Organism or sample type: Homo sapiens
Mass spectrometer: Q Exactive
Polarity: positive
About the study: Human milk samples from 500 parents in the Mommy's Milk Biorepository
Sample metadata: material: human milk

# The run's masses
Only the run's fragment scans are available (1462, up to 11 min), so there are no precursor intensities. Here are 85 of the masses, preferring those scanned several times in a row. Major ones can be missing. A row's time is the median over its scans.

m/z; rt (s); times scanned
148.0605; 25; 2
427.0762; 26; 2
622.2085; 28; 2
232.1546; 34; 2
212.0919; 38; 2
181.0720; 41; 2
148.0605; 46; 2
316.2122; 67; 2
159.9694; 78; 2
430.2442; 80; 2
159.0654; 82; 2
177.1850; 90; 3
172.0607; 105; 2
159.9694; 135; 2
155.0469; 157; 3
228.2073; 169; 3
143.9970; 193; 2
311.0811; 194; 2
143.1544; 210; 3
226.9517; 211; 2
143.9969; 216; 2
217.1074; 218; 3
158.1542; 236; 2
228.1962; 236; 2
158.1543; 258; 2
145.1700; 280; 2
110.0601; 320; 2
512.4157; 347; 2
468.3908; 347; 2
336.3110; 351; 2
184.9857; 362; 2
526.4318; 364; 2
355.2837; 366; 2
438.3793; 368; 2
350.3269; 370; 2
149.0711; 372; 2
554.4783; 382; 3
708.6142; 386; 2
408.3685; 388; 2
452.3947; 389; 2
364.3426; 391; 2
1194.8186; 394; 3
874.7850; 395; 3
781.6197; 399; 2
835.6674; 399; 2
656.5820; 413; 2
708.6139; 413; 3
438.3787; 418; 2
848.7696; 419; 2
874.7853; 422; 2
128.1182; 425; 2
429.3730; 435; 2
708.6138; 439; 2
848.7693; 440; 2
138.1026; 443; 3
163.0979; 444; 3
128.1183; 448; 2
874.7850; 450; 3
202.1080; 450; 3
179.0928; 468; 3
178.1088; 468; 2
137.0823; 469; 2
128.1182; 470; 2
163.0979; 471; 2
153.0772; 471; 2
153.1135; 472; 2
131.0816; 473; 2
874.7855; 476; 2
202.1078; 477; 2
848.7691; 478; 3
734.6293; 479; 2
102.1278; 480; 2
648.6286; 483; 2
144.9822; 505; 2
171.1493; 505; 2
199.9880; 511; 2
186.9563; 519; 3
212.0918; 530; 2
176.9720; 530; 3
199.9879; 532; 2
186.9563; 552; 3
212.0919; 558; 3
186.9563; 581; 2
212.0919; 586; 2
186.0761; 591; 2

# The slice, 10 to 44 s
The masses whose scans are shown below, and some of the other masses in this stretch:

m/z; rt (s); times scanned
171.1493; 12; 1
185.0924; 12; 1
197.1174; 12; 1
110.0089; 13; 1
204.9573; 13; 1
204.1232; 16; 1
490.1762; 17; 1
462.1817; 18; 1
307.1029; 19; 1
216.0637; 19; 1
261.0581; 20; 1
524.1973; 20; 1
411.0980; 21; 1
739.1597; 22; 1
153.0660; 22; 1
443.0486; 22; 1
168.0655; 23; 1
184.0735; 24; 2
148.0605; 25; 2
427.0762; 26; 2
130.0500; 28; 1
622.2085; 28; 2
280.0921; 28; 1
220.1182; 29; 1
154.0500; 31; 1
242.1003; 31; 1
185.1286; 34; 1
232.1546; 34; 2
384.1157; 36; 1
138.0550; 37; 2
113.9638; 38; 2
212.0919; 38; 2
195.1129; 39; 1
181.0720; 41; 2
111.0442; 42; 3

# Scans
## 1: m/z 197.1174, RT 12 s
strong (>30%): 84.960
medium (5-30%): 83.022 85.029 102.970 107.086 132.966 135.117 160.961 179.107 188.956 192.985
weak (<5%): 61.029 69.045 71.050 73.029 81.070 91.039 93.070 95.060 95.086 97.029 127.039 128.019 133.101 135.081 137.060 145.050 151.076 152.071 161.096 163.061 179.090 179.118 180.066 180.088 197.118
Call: Ion formula probably C11H17O3+. Some main peaks are unassigned, so the spectrum may be mixed.

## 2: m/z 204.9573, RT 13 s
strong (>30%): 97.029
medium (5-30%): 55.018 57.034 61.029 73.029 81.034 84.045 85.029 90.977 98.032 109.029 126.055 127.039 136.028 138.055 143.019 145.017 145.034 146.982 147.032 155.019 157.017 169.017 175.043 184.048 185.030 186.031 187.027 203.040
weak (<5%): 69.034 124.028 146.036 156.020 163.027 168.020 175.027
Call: Reads as inorganic or metal-containing ion. This scan alone may not settle the call.

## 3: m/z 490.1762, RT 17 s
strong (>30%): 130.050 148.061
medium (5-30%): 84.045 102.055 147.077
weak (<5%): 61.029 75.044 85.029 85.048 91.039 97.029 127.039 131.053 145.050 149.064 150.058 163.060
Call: Likely magnesium adduct ion: MgC17H30N4O11+.

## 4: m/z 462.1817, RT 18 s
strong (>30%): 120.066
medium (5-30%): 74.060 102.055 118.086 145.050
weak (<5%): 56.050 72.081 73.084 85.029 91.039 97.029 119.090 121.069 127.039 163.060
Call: Tentative formulas, best first: C16H32NO14+, score 0.80. Under C16H32NO14+: assigned ions: 163.060 C6H11O5+, 145.050 C6H9O4+, 85.029 C4H5O2+. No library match.

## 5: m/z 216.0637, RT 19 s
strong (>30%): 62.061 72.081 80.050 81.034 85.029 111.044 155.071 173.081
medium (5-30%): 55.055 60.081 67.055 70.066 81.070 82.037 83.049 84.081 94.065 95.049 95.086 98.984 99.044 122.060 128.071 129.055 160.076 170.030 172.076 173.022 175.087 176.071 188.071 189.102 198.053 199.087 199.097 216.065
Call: C12H10NO3+; most likely C12H9NO3 as [M+H]+. No structure assigned.

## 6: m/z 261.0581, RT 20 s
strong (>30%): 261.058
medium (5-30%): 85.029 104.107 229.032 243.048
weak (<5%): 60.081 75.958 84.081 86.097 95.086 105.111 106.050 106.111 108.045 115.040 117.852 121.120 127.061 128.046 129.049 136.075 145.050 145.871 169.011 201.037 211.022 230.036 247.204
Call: Losses from the precursor: H2O to 243.048, CH4O to 229.032. Low-mass fragments fit 145.050 C6H9O4+, 85.029 C4H5O2+, 60.081 C3H10N+. Commonly read as 85.029 (the acylcarnitine marker), though other structures fit. No confident formula. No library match.

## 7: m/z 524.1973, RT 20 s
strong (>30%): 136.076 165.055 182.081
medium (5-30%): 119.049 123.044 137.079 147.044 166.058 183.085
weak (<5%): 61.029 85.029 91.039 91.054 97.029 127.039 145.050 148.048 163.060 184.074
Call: Low-mass fragments fit 136.076 C8H10NO+, 123.044 C7H7O2+. Commonly read as 136.076 (tyrosine immonium), though other structures fit. No confident formula. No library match.

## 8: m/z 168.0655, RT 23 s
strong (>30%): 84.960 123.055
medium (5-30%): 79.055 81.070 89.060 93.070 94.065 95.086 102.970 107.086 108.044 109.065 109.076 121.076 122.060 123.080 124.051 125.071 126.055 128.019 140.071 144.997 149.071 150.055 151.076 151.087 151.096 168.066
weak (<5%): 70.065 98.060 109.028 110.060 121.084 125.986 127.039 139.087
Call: C8H10NO3+; most likely C8H9NO3 as [M+H]+. No structure assigned. Some main peaks are unassigned, so the spectrum may be mixed.

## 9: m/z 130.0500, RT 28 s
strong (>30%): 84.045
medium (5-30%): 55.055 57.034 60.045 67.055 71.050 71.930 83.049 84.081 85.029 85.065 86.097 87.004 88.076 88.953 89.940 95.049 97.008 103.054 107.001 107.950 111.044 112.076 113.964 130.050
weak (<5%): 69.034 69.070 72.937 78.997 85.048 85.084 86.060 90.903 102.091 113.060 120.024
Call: Ion formula C5H8NO3+; adduct and structure open.

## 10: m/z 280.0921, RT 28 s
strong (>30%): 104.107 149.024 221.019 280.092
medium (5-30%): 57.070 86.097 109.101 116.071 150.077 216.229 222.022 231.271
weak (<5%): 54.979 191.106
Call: [M+Na]+ of C8H20NO6P, probably Glycero-3-phosphocholine, C[N+](C)(C)CCOP(=O)([O-])OCC(O)CO. Class: Glycerophospholipids.
Chance of each structure for C8H20NO6P [M+Na]+:
  Glycero-3-phosphocholine, C[N+](C)(C)CCOP(=O)([O-])OCC(O)CO 89%
  beta-glycerylphosphocholine, C[N+](C)(C)CCOP(=O)([O-])OC(CO)CO 4%
  something else 7%
Peak assignments:
  280.092 C8H20NNaO6P+ (precursor)
  221.019 C5H11NaO6P+ from *CCOP(=O)([O-])OCC(O)CO
  116.071 C5H10NO2+
  109.101 C8H13+
  104.107 C5H14NO+ choline
  86.097 C5H12N+
  57.070 C4H9+
  54.979 NaO2+

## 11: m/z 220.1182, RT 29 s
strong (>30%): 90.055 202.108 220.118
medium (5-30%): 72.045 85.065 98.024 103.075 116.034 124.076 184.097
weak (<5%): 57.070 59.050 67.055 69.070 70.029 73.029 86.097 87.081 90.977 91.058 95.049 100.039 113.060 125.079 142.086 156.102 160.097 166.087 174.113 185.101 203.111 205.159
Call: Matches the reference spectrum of pantothenic acid. Formula C9H17NO5, ion [M+H]+, structure CC(C)(CO)C(O)C(=O)NCCC(=O)O. (Organic oxygen compounds / Organooxygen compounds).
Peak assignments:
  220.118 C9H18NO5+ (precursor)
  202.108 C9H16NO4+ loss of H2O
  184.097 C9H14NO3+ loss of 2 H2O
  174.113 C8H16NO3+ loss of CH2O2
  166.087 C9H12NO2+ loss of 3 H2O
  160.097 C7H14NO3+ from *CNC(=O)C(O)C(C)(C)CO
  156.102 C8H14NO2+ loss of CH2O2 + H2O
  142.086 C7H12NO2+ loss of C2H6O3
  124.076 C7H10NO+
  116.034 C4H6NO3+ from *C(=O)NCCC(=O)O
  113.060 C6H9O2+
  103.075 C5H11O2+ from *C(O)C(C)(C)CO
  100.039 C4H6NO2+
  98.024 C4H4NO2+
  95.049 C6H7O+
  90.055 C3H8NO2+
  87.081 C5H11O+
  86.097 C5H12N+
  85.065 C5H9O+
  73.029 C3H5O2+
  72.045 C3H6NO+
  70.029 C3H4NO+
  69.070 C5H9+
  67.055 C5H7+
  59.050 C3H7O+
  57.070 C4H9+

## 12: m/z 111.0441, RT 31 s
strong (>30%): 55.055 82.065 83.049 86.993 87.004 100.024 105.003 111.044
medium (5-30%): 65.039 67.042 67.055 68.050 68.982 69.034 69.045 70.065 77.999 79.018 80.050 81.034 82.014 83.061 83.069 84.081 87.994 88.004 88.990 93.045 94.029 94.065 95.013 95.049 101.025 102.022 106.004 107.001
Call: Losses from the precursor: CO to 83.049, C2H2O to 69.034, CH2O2 to 65.039. Low-mass fragments fit 95.049 C6H7O+, 95.013 C5H3O2+, 83.049 C5H7O+, 81.034 C5H5O+, 79.018 C5H3O+, 69.045 C3H5N2+, 69.034 C4H5O+, 67.055 C5H7+, 65.039 C5H5+. No confident formula. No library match.

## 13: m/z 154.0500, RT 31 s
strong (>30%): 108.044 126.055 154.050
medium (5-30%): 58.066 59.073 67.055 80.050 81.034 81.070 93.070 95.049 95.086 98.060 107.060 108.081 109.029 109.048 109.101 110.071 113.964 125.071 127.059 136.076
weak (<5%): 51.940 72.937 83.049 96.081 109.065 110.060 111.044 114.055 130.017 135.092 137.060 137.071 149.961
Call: Losses from the precursor: CO to 126.055, CH3NO to 109.029, CH2O2 to 108.044, C2H2O3 to 80.050. Tentative formulas, best first: C7H8NO3+, score 0.92. If right, neutral C7H7NO3, [M+H]+. Under C7H8NO3+: assigned ions: 126.055 C6H8NO2+, 111.044 C6H7O2+, 110.060 C6H8NO+, 109.029 C6H5O2+, 108.044 C6H6NO+, 98.060 C5H8NO+, 95.049 C6H7O+, 81.034 C5H5O+, 80.050 C5H6N+, 67.055 C5H7+. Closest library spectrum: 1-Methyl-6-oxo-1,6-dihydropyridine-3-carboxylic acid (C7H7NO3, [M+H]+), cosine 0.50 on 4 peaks; too weak to name it.

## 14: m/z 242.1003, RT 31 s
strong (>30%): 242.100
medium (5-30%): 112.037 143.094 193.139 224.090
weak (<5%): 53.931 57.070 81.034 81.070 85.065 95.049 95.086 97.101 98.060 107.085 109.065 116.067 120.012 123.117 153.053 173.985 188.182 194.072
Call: Appears at about the same time as scan 11, and together they fit one molecule, C9H17NO5, as [M+H]+ there and [M+Na]+ here. That would make the ion C9H17NNaO5+.
Chance of each structure for C9H17NO5 [M+Na]+:
  pantothenic acid, CC(C)(CO)C(O)C(=O)NCCC(=O)O 33%
  something else 67%
Peak assignments:
  242.100 C9H17NNaO5+ (precursor)
  224.090 C9H15NNaO4+ loss of H2O
  153.053 C6H10NaO3+ loss of C3H7NO2
  112.037 C3H7NNaO2+
  109.065 C7H9O+
  107.085 C8H11+
  98.060 C5H8NO+
  97.101 C7H13+
  95.086 C7H11+
  95.049 C6H7O+
  85.065 C5H9O+
  81.070 C6H9+
  81.034 C5H5O+
  57.070 C4H9+

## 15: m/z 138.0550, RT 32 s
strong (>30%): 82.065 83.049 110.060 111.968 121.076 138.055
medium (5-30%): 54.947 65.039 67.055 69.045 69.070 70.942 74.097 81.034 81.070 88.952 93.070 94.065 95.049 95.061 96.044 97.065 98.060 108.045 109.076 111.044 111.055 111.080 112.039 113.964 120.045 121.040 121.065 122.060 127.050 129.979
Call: Ion formula C7H8NO2+; adduct and structure open.

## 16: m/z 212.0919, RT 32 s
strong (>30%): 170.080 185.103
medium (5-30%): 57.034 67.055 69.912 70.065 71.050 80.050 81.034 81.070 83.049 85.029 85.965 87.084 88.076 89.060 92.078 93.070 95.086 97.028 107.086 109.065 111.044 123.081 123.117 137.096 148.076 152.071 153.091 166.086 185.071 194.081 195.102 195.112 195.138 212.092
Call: Ion formula probably C10H14NO4+.

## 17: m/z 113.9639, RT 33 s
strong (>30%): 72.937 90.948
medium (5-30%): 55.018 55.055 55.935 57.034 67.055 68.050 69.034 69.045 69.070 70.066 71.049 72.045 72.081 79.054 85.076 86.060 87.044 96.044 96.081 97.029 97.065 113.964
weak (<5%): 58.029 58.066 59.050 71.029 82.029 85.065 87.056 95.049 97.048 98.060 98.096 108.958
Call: Likely iron adduct ion: FeC2H4NO+. This scan alone may not settle the call.

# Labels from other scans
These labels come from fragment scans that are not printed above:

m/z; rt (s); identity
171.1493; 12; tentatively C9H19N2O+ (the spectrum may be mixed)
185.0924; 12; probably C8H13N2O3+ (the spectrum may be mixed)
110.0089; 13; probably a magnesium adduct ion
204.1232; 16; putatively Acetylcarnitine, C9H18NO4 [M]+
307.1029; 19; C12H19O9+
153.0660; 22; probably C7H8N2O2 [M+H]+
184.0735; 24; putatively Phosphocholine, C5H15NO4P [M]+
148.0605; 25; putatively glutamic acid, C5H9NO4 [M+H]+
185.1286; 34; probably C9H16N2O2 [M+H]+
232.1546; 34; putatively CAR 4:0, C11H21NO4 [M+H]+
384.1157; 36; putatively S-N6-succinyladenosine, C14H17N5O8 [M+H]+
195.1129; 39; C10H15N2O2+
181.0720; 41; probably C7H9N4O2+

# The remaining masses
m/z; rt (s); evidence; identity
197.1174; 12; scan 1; tentatively C11H17O3+ (the spectrum may be mixed)
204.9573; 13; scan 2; probably an inorganic or metal-containing ion
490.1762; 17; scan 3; probably a magnesium adduct ion
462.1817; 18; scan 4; not assigned
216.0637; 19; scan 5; probably C12H9NO3 [M+H]+
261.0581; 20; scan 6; not assigned
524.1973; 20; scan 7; not assigned
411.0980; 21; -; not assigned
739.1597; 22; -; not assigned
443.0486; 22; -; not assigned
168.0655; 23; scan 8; probably C8H9NO3 [M+H]+ (the spectrum may be mixed)
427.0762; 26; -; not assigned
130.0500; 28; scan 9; probably C5H8NO3+
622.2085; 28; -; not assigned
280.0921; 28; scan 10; likely Glycero-3-phosphocholine, C8H20NO6P [M+Na]+
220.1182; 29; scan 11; putatively pantothenic acid, C9H17NO5 [M+H]+
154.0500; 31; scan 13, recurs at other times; not assigned (perhaps background, or a peak's tail)
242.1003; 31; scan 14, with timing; probably [M+Na]+ of the molecule that gives 220.1182 (putatively pantothenic acid)
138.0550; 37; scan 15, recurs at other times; probably C7H8NO2+ (perhaps background, or a peak's tail)
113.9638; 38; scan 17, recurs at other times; probably an iron adduct ion (perhaps background, or a peak's tail)
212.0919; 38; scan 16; tentatively C10H14NO4+
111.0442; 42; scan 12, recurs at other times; not assigned (perhaps background, or a peak's tail)

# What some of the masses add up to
- At 29 s, 2 masses probably come from one molecule, putatively pantothenic acid (C9H17NO5): 220.1182 [M+H]+ and 242.1003 [M+Na]+.